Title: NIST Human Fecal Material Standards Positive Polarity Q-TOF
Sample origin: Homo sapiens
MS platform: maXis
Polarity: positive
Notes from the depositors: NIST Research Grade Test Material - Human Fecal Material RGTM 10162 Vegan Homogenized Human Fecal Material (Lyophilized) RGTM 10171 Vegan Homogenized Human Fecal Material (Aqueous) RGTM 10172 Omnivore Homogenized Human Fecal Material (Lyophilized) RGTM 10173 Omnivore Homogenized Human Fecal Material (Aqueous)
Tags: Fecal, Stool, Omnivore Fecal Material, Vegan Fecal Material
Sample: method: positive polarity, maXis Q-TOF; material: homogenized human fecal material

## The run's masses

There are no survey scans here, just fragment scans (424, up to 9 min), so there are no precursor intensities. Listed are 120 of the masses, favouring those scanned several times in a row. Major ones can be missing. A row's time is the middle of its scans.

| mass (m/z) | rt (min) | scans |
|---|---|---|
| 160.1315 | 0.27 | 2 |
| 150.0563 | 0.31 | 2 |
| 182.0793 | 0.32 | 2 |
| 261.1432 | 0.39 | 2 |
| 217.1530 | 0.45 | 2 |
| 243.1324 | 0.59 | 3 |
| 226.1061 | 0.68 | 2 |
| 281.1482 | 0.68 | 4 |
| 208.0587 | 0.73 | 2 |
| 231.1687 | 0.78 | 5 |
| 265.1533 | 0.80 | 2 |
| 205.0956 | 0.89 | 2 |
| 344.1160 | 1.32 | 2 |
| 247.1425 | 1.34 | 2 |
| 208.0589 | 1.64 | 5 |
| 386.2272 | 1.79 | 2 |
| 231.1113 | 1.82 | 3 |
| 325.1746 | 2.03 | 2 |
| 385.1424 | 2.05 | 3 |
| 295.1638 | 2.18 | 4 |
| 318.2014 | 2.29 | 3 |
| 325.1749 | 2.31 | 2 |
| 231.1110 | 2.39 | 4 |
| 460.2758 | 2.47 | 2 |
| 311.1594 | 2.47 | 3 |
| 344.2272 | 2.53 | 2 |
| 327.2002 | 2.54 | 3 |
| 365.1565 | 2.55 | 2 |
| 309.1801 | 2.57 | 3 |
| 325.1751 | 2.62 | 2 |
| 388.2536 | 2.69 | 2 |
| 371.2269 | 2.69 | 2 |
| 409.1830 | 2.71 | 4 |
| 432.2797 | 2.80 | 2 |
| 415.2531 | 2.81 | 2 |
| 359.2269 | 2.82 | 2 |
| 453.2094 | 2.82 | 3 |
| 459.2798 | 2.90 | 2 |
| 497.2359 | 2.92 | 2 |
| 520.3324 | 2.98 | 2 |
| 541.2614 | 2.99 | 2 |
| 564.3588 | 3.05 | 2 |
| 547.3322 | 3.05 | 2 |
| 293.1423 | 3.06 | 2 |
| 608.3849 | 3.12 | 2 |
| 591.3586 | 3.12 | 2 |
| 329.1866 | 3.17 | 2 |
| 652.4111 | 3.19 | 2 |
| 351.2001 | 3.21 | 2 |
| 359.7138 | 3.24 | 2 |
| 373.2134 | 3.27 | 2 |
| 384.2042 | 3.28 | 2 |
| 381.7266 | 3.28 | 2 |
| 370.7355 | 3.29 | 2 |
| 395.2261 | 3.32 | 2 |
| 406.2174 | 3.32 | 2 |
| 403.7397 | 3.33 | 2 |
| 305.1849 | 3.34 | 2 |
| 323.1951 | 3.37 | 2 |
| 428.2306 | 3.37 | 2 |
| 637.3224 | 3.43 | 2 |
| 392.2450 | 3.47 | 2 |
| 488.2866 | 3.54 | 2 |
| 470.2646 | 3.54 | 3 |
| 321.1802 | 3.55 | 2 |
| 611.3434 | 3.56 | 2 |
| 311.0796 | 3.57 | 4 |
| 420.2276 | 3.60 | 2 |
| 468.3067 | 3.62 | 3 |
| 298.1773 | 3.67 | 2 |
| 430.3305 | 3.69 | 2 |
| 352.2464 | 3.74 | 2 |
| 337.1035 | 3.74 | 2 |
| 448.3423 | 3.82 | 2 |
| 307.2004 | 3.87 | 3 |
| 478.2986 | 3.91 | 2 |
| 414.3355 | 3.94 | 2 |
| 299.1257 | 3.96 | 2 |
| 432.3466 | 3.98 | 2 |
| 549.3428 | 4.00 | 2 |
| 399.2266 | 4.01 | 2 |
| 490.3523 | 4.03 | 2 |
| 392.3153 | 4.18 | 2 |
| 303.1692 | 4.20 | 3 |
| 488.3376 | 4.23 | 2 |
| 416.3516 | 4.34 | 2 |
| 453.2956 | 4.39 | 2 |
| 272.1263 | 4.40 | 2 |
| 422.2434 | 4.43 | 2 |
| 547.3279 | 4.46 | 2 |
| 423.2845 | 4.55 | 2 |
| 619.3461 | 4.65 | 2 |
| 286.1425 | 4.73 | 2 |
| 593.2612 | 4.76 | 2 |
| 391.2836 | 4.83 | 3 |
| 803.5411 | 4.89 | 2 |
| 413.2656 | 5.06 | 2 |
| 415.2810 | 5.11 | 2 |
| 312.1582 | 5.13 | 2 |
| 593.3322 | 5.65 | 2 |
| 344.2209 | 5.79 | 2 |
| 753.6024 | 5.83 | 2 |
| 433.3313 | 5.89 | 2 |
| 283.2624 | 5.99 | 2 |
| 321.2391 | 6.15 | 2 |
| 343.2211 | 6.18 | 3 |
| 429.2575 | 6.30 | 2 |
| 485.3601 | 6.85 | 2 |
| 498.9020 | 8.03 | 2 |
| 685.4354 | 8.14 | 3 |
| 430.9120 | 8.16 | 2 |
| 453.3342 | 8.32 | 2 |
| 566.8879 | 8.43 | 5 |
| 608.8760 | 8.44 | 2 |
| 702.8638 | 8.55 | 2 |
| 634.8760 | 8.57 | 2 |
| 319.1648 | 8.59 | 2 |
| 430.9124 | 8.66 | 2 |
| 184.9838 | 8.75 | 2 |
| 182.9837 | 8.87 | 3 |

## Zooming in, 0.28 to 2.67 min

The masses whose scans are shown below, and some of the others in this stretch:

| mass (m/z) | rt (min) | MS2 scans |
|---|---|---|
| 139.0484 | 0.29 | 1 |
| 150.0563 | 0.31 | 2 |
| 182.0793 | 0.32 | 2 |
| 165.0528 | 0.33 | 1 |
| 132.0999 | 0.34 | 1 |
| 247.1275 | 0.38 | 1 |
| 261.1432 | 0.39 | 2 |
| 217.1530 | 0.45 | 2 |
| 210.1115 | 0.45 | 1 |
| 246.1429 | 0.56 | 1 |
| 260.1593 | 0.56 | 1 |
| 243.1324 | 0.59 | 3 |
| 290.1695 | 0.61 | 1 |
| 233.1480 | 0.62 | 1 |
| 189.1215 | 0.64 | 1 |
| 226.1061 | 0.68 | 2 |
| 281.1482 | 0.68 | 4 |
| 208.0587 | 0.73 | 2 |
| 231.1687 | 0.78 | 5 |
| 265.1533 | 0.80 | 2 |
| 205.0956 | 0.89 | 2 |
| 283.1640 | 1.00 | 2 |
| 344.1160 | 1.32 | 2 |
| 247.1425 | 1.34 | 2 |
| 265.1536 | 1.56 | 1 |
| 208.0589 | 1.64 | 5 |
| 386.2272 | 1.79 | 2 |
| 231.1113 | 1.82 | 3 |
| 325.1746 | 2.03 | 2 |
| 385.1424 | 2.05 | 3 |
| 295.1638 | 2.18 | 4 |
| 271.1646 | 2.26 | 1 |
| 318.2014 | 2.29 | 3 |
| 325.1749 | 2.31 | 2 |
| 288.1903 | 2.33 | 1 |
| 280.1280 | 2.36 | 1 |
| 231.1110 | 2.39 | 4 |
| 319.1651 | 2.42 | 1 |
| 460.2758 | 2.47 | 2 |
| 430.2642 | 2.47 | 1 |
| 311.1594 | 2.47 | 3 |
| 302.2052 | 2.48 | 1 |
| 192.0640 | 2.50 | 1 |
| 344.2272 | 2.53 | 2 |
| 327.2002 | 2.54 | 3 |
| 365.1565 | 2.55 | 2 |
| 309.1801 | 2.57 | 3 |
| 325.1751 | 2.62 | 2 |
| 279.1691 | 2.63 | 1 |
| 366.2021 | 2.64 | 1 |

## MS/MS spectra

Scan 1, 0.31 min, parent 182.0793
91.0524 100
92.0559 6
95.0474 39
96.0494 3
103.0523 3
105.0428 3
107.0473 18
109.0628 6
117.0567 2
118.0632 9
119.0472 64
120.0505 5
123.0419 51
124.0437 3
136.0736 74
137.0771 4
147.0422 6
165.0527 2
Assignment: [M+H]+ of Tyrosine (C9H11NO3); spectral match. NC(Cc1ccc(O)cc1)C(=O)O Regioisomers cannot be ruled out by MS2.
Peaks: m/z 165.0527 C9H9O3+ (loss of NH3) | m/z 147.0422 C9H7O2+ (loss of H2O + NH3) | m/z 136.0736 C8H10NO+ tyrosine immonium | m/z 123.0419 C7H7O2+ (loss of C2H5NO) | m/z 119.0472 C8H7O+ (loss of CH5NO2) | m/z 118.0632 C8H8N+ (loss of CH2O2 + H2O) | m/z 109.0628 C7H9O+ (loss of C2H3NO2) | m/z 107.0473 C7H7O+ hydroxybenzyl | m/z 103.0523 C8H7+ (loss of CH5NO3) | m/z 95.0474 C6H7O+ (loss of C3H5NO2) | m/z 91.0524 C7H7+ benzyl/tropylium

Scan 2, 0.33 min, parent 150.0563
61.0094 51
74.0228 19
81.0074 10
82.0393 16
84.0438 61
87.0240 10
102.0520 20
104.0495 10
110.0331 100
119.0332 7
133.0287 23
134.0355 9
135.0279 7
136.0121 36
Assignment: Tentative composition C5H12NO2S+. This scan alone may not settle the call.
Peaks: m/z 133.0287 C5H9O2S+ (loss of NH3) | m/z 102.0520 C4H8NO2+ (loss of CH4S) | m/z 87.0240 C4H7S+ (loss of CH5NO2) | m/z 84.0438 C4H6NO+ | m/z 74.0228 C2H4NO2+ (loss of C3H8S) | m/z 61.0094 C2H5S+ (loss of C3H7NO2)

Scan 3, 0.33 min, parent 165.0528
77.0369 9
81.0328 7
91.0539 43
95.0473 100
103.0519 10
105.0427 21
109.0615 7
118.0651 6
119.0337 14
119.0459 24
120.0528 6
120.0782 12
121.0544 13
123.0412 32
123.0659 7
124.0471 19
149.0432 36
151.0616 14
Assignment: Appears at about the same time as scan 1, and together they fit one molecule, C9H11NO3, as [M+H]+ there and [M+H-NH3]+ here. That would make the ion C9H9O3+.
Peaks: m/z 123.0412 C7H7O2+ (loss of C2H2O) | m/z 119.0459 C8H7O+ (loss of CH2O2) | m/z 103.0519 C8H7+ (loss of CH2O3) | m/z 95.0473 C6H7O+ (loss of C3H2O2) | m/z 91.0539 C7H7+ (loss of C2H2O3) | m/z 81.0328 C5H5O+ (loss of C4H4O2) | m/z 77.0369 C6H5+ (loss of C3H4O3)

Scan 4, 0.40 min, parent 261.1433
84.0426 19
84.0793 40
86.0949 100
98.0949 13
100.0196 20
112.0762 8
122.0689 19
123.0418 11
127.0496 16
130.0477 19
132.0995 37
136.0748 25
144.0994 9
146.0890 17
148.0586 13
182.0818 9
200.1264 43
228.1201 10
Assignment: C11H21N2O5+; most likely C11H20N2O5 as [M+H]+. No structure assigned. Class: Carboxylic acids and derivatives.
Peaks: m/z 200.1264 C10H18NO3+ (loss of CH3NO2) | m/z 148.0586 C5H10NO4+ | m/z 144.0994 C7H14NO2+ | m/z 136.0748 C8H10NO+ | m/z 132.0995 C6H14NO2+ | m/z 130.0477 C5H8NO3+ | m/z 127.0496 C5H7N2O2+ | m/z 123.0418 C7H7O2+ | m/z 112.0762 C6H10NO+ | m/z 98.0949 C6H12N+ | m/z 86.0949 C5H12N+ | m/z 84.0793 C5H10N+ | m/z 84.0426 C4H6NO+

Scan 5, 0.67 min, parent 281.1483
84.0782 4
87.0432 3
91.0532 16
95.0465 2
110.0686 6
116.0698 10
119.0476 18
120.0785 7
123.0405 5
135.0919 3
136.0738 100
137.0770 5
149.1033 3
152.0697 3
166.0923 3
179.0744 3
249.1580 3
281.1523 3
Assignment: [M+H]+ of C14H20N2O4; a weak lead is Tyrosyl-Valine, CC(C)C(NC(=O)C(N)Cc1ccc(O)cc1)C(=O)O or something close to it.
Peaks: m/z 136.0738 C8H10NO+ | m/z 123.0405 C2H7N2O4+ | m/z 120.0785 C8H10N+ | m/z 119.0476 C8H7O+ | m/z 116.0698 C5H10NO2+ | m/z 91.0532 C7H7+

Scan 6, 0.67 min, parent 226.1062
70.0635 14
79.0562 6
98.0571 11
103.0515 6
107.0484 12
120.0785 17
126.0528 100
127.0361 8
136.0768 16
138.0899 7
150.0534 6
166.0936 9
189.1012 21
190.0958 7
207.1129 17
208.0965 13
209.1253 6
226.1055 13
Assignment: Tentative composition C11H16NO4+.
Candidates for C11H15NO4 [M+H]+, with the chance of each: CC(C)(C)OC(=O)N1C(=O)C2CC1C1OC21, p=0.13 | something else, p=0.87
Peaks: m/z 226.1055 precursor | m/z 208.0965 C11H14NO3+ (loss of H2O) | m/z 150.0534 C8H8NO2+ (loss of C3H8O2) | m/z 138.0899 C8H12NO+ (loss of C3H4O3) | m/z 127.0361 C6H7O3+ (loss of C5H9NO) | m/z 126.0528 C6H8NO2+ | m/z 120.0785 C8H10N+ | m/z 107.0484 C7H7O+ | m/z 103.0515 C8H7+ | m/z 98.0571 C5H8NO+ | m/z 70.0635 C4H8N+

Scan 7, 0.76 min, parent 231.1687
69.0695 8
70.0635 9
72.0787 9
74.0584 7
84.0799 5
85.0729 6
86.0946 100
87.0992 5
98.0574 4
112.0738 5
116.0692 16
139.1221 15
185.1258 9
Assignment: [M+H]+ of C11H22N2O3; a weak lead is H-Ile-Val-OH, CCC(C)C(N)C(=O)NC(C(=O)O)C(C)C or something close to it.
Candidates for C11H22N2O3 [M+H]+, with the chance of each: H-Ile-Val-OH, CCC(C)C(N)C(=O)NC(C(=O)O)C(C)C, p=0.11 | Leucylvaline, CC(C)CC(N)C(=O)NC(C(=O)O)C(C)C, p=0.09 | something else, p=0.80
Peaks: m/z 185.1258 C9H17N2O2+ (loss of C2H6O) | m/z 139.1221 C8H15N2+ (loss of C3H8O3) | m/z 116.0692 C5H10NO2+ | m/z 112.0738 C6H10NO+ | m/z 86.0946 C5H12N+ | m/z 84.0799 C5H10N+ | m/z 74.0584 C3H8NO+ | m/z 72.0787 C4H10N+ | m/z 70.0635 C4H8N+ | m/z 69.0695 C5H9+

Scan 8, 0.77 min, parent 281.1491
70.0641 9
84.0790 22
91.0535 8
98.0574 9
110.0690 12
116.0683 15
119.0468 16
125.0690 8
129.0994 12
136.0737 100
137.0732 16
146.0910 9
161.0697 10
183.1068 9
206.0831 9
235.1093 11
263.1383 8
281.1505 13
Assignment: [M+H]+ of C14H20N2O4; a weak lead is Tyrosyl-Valine, CC(C)C(NC(=O)C(N)Cc1ccc(O)cc1)C(=O)O or something close to it. Class: Carboxylic acids and derivatives.
Candidates for C14H20N2O4 [M+H]+, with the chance of each: Tyrosyl-Valine, CC(C)C(NC(=O)C(N)Cc1ccc(O)cc1)C(=O)O, p=0.21 | CCCC(N)C(=O)NC(Cc1ccc(O)cc1)C(=O)O, p=0.03 | CCCC(NC(=O)C(N)Cc1ccc(O)cc1)C(=O)O (in silico), p=0.03 | something else, p=0.73
Peaks: m/z 263.1383 C14H19N2O3+ (loss of H2O) | m/z 161.0697 C9H9N2O+ | m/z 136.0737 C8H10NO+ | m/z 129.0994 C6H13N2O+ | m/z 125.0690 C6H9N2O+ | m/z 119.0468 C8H7O+ | m/z 116.0683 C5H10NO2+ | m/z 98.0574 C5H8NO+ | m/z 91.0535 C7H7+ | m/z 84.0790 C5H10N+ | m/z 70.0641 C4H8N+

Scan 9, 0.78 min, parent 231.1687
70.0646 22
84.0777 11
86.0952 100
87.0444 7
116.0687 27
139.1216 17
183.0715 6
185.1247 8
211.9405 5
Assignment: [M+H]+ of C11H22N2O3; a weak lead is H-Ile-Val-OH, CCC(C)C(N)C(=O)NC(C(=O)O)C(C)C or something close to it.
Candidates for C11H22N2O3 [M+H]+, with the chance of each: H-Ile-Val-OH, CCC(C)C(N)C(=O)NC(C(=O)O)C(C)C, p=0.11 | Leucylvaline, CC(C)CC(N)C(=O)NC(C(=O)O)C(C)C, p=0.09 | something else, p=0.80
Peaks: m/z 185.1247 C9H17N2O2+ (loss of C2H6O) | m/z 139.1216 C8H15N2+ (loss of C3H8O3) | m/z 116.0687 C5H10NO2+ | m/z 87.0444 C4H7O2+ | m/z 86.0952 C5H12N+ | m/z 70.0646 C4H8N+

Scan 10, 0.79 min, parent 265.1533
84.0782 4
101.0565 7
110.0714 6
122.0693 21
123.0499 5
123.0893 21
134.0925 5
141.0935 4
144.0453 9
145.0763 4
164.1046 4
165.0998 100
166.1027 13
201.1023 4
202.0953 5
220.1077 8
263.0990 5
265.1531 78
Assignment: Tentative formulas, best first: C14H21N2O3+ 0.30.

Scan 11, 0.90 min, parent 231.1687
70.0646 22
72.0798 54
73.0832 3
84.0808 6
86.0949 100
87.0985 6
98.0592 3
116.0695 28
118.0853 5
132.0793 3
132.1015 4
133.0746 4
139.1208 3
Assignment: [M+H]+ of C11H22N2O3; a weak lead is H-Ile-Val-OH, CCC(C)C(N)C(=O)NC(C(=O)O)C(C)C or something close to it.
Candidates for C11H22N2O3 [M+H]+, with the chance of each: H-Ile-Val-OH, CCC(C)C(N)C(=O)NC(C(=O)O)C(C)C, p=0.11 | Leucylvaline, CC(C)CC(N)C(=O)NC(C(=O)O)C(C)C, p=0.09 | something else, p=0.80
Peaks: m/z 133.0746 C8H9N2+ | m/z 118.0853 C5H12NO2+ | m/z 116.0695 C5H10NO2+ | m/z 86.0949 C5H12N+ | m/z 84.0808 C5H10N+ | m/z 72.0798 C4H10N+ | m/z 70.0646 C4H8N+

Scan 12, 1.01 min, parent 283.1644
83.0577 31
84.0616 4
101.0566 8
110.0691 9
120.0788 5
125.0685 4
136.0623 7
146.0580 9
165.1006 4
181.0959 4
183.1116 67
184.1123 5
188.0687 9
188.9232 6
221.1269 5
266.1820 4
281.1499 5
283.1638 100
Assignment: Tentative composition C14H23N2O4+. This scan alone may not settle the call.
Peaks: m/z 283.1638 precursor | m/z 221.1269 C12H17N2O2+ (loss of C2H6O2) | m/z 188.0687 C11H10NO2+ | m/z 183.1116 C9H15N2O2+ | m/z 181.0959 C9H13N2O2+ | m/z 165.1006 C9H13N2O+ | m/z 146.0580 C9H8NO+ | m/z 125.0685 C6H9N2O+ | m/z 120.0788 C8H10N+ | m/z 83.0577 C4H7N2+

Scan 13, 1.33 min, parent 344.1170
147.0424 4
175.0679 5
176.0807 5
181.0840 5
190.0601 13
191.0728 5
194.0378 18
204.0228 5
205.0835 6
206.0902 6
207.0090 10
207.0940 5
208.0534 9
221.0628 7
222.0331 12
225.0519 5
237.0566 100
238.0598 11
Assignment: Likely calcium adduct ion: CaC17H22NO4+.

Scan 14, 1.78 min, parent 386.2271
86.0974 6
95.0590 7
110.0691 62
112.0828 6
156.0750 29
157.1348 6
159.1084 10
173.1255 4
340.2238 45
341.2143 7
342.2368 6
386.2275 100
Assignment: Tentative composition C18H32N3O6+.
Peaks: m/z 386.2275 precursor | m/z 342.2368 C17H32N3O4+ (loss of CO2) | m/z 173.1255 C8H17N2O2+ | m/z 156.0750 C6H10N3O2+ | m/z 110.0691 C5H8N3+ | m/z 95.0590 C5H7N2+ | m/z 86.0974 C5H12N+

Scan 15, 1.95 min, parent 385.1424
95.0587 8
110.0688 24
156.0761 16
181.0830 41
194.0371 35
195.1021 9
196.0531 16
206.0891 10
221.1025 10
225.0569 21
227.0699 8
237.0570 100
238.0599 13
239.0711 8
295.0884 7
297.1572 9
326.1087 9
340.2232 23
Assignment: Tentative composition C17H25N2O6S+.
Peaks: m/z 297.1572 C15H25N2O2S+ (loss of C2O4) | m/z 239.0711 C12H15O3S+ | m/z 237.0570 C12H13O3S+ | m/z 225.0569 C11H13O3S+ | m/z 195.1021 C8H19O3S+ | m/z 181.0830 C10H13O3+ | m/z 95.0587 C5H7N2+

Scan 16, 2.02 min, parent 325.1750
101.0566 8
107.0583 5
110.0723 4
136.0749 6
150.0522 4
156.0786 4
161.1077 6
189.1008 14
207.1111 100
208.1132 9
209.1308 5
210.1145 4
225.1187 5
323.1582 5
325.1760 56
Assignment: C16H25N2O5+; most likely C16H24N2O5 as [M+H]+. No structure assigned. This scan alone may not settle the call.
Peaks: m/z 325.1760 precursor | m/z 225.1187 C11H17N2O3+ | m/z 207.1111 C11H15N2O2+ | m/z 189.1008 C11H13N2O+ | m/z 156.0786 C11H10N+ | m/z 150.0522 C8H8NO2+ | m/z 136.0749 C8H10NO+ | m/z 107.0583 C6H7N2+

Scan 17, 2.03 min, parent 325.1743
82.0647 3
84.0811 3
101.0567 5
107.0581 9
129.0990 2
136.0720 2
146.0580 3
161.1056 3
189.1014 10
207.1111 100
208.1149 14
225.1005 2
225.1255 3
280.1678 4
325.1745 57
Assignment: Tentative composition C16H25N2O5+. This scan alone may not settle the call.
Peaks: m/z 325.1745 precursor | m/z 207.1111 C11H15N2O2+ | m/z 189.1014 C11H13N2O+ | m/z 107.0581 C6H7N2+ | m/z 101.0567 C5H9O2+

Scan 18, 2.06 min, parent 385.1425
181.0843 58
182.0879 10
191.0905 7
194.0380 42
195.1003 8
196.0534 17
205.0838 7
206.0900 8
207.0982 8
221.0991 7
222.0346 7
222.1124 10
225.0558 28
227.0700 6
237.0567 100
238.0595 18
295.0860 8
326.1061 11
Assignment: Tentative composition C17H25N2O6S+.
Peaks: m/z 237.0567 C12H13O3S+ | m/z 225.0558 C11H13O3S+ | m/z 222.0346 C14H8NS+ | m/z 207.0982 C12H15O3+ | m/z 205.0838 C12H13O3+ | m/z 195.1003 C11H15O3+ | m/z 191.0905 C8H15O5+ | m/z 181.0843 C10H13O3+

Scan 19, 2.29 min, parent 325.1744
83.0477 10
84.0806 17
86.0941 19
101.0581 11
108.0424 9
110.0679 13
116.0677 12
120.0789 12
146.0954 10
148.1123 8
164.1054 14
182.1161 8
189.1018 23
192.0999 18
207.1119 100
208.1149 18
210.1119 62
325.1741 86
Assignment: Tentative composition C16H25N2O5+. This scan alone may not settle the call.
Peaks: m/z 325.1741 precursor | m/z 210.1119 C11H16NO3+ | m/z 207.1119 C11H15N2O2+ | m/z 192.0999 C11H14NO2+ | m/z 189.1018 C11H13N2O+ | m/z 182.1161 C10H16NO2+ | m/z 164.1054 C10H14NO+ | m/z 148.1123 C10H14N+ | m/z 146.0954 C10H12N+ | m/z 120.0789 C8H10N+ | m/z 116.0677 C5H10NO2+ | m/z 108.0424 C6H6NO+ | m/z 101.0581 C5H9O2+ | m/z 86.0941 C5H12N+ | m/z 84.0806 C5H10N+ | m/z 83.0477 C5H7O+

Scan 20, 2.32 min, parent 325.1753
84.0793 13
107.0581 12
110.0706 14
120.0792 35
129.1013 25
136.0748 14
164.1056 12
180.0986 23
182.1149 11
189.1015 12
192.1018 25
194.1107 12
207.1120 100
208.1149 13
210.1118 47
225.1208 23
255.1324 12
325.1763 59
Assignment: Tentative composition C16H25N2O5+. This scan alone may not settle the call.
Peaks: m/z 255.1324 C12H19N2O4+ (loss of C4H6O) | m/z 225.1208 C11H17N2O3+ | m/z 210.1118 C11H16NO3+ | m/z 207.1120 C11H15N2O2+ | m/z 192.1018 C11H14NO2+ | m/z 189.1015 C11H13N2O+ | m/z 182.1149 C10H16NO2+ | m/z 180.0986 C10H14NO2+ | m/z 164.1056 C10H14NO+ | m/z 136.0748 C8H10NO+ | m/z 129.1013 C6H13N2O+ | m/z 120.0792 C8H10N+ | m/z 107.0581 C6H7N2+ | m/z 84.0793 C5H10N+

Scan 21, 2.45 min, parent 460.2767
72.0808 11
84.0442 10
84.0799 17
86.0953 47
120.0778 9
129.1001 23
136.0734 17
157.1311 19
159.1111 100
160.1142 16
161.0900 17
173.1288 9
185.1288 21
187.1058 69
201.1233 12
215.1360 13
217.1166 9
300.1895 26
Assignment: C20H38N5O7+; most likely C20H37N5O7 as [M+H]+. No structure assigned.
Candidates for C20H37N5O7 [M+H]+, with the chance of each: CC(C)CC(NC(=O)C(NC(=O)C(N)CO)C(C)C)C(=O)NC(C)C(=O)NC(C)C(=O)O (in silico), p=0.08 | CC(C)CC(NC(=O)C(C)NC(=O)C(NC(=O)C(N)CO)C(C)C)C(=O)NC(C)C(=O)O (in silico), p=0.04 | something else, p=0.88
Peaks: m/z 217.1166 C9H17N2O4+ | m/z 215.1360 C10H19N2O3+ | m/z 187.1058 C8H15N2O3+ | m/z 185.1288 C14H17+ | m/z 173.1288 C13H17+ | m/z 161.0900 C6H13N2O3+ | m/z 159.1111 C7H15N2O2+ | m/z 157.1311 C8H17N2O+ | m/z 136.0734 C8H10NO+ | m/z 129.1001 C6H13N2O+ | m/z 120.0778 C8H10N+ | m/z 86.0953 C5H12N+ | m/z 84.0799 C5H10N+ | m/z 84.0442 C4H6NO+ | m/z 72.0808 C4H10N+

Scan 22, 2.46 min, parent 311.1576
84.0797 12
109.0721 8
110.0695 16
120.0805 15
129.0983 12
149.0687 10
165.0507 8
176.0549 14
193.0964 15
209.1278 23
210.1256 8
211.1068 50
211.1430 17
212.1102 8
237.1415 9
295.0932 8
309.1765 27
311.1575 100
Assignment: By mass alone: 84.0797 C5H10N+.

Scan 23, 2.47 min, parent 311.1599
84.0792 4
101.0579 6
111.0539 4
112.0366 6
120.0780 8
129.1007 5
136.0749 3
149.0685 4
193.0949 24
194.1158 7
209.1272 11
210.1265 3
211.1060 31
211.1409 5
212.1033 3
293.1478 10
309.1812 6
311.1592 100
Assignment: Losses from the precursor: H2O to 293.1478. Tentative formulas, best first: C15H23N2O5+ 0.71. Top candidate: [M+H]+ of C15H22N2O5. Assuming C15H23N2O5+: fragments: 293.1478 C15H21N2O4+, 212.1033 C14H14NO+, 211.1409 C11H19N2O2+, 211.1060 C10H15N2O3+, 209.1272 C11H17N2O2+, 194.1158 C11H16NO2+, 193.0949 C10H13N2O2+, 149.0685 C8H9N2O+, 136.0749 C8H10NO+, 129.1007 C6H13N2O+, 120.0780 C8H10N+, 112.0366 C5H6NO2+, 111.0539 C5H7N2O+, 101.0579 C5H9O2+, 84.0792 C5H10N+.

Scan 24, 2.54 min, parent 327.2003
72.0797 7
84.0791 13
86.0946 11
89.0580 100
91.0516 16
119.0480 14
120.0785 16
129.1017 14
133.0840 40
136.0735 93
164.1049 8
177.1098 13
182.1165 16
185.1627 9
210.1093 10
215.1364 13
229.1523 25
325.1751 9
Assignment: By mass alone: 89.0580 C4H9O2+, 86.0946 C5H12N+, 84.0791 C5H10N+, 72.0797 C4H10N+. Tentative formulas, best first: C15H27N4O4+ 0.15.

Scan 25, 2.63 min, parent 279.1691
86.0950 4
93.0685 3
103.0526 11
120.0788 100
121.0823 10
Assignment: [M+H]+ of C15H22N2O3; a weak lead is 2-[[(2S)-2-amino-3-phenylpropanoyl]amino]hexanoic acid, CCCCC(NC(=O)C(N)Cc1ccccc1)C(=O)O or something close to it.
Peaks: m/z 120.0788 C8H10N+ | m/z 103.0526 C8H7+

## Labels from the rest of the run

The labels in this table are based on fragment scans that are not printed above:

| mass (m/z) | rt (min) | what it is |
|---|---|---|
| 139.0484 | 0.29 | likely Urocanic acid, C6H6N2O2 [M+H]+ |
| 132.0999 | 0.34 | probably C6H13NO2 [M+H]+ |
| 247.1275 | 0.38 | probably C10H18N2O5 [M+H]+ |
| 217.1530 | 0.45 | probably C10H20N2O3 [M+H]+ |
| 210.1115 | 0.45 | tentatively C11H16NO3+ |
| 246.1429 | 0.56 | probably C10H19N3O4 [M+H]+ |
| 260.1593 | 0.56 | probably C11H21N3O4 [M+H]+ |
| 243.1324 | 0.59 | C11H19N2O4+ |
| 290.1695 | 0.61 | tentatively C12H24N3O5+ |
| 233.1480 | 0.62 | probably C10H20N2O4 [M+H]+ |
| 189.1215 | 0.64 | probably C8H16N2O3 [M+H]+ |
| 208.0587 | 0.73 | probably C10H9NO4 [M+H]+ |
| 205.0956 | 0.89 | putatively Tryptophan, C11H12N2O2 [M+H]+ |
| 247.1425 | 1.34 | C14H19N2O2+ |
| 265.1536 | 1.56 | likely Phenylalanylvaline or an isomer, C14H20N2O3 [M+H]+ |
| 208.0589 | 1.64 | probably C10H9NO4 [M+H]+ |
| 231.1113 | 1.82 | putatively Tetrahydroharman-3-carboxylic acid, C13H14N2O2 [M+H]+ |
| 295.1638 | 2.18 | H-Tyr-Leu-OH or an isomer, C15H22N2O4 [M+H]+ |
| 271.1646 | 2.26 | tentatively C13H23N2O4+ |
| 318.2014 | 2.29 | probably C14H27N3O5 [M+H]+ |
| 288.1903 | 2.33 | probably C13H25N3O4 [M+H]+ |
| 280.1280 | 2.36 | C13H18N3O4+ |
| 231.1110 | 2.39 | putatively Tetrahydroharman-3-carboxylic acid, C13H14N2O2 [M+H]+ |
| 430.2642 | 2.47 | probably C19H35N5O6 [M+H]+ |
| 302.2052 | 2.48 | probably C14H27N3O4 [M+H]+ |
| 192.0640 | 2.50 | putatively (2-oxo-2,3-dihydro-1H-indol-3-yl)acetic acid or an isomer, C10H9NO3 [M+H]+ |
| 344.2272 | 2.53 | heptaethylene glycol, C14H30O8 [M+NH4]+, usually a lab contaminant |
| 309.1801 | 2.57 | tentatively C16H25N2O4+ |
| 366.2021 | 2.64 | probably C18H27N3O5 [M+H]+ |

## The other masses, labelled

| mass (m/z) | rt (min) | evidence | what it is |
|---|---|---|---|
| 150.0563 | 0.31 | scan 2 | tentatively C5H12NO2S+ |
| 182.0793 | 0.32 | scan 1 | putatively Tyrosine, C9H11NO3 [M+H]+ |
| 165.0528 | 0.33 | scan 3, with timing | probably [M+H-NH3]+ of the molecule that gives 182.0793 (putatively Tyrosine) |
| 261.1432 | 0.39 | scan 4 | probably C11H20N2O5 [M+H]+ |
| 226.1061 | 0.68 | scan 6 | tentatively C11H16NO4+ |
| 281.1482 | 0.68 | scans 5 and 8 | tentatively Tyrosyl-Valine or an isomer, C14H20N2O4 [M+H]+ |
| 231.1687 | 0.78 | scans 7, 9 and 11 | tentatively H-Ile-Val-OH or an isomer, C11H22N2O3 [M+H]+ |
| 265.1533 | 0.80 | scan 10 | not assigned |
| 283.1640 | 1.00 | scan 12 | tentatively C14H23N2O4+ |
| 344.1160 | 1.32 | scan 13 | probably a calcium adduct ion |
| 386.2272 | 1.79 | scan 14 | tentatively C18H32N3O6+ |
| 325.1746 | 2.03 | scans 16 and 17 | probably C16H24N2O5 [M+H]+ |
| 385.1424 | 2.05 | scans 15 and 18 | tentatively C17H25N2O6S+ |
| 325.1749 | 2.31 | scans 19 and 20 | tentatively C16H25N2O5+ |
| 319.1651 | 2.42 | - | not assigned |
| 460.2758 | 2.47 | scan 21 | probably C20H37N5O7 [M+H]+ |
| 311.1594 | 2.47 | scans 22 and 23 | not assigned |
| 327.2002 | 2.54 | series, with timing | probably [M+H]+ of the molecule that gives 344.2272 (heptaethylene glycol), usually a lab contaminant |
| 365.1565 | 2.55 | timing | probably [M+K]+ of the molecule that gives 344.2272 (heptaethylene glycol), usually a lab contaminant |
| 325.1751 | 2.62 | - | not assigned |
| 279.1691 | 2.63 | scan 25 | tentatively 2-[[(2S)-2-amino-3-phenylpropanoyl]amino]hexanoic acid or an isomer, C15H22N2O3 [M+H]+ |

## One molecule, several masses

- At 0.32 min, 2 masses probably come from one molecule, putatively Tyrosine (C9H11NO3): 182.0793 [M+H]+ and 165.0528 [M+H-NH3]+.
- At 2.53 min, 3 masses probably come from one molecule, heptaethylene glycol (C14H30O8), usually a lab contaminant: 344.2272 [M+NH4]+, 327.2002 [M+H]+ and 365.1565 [M+K]+.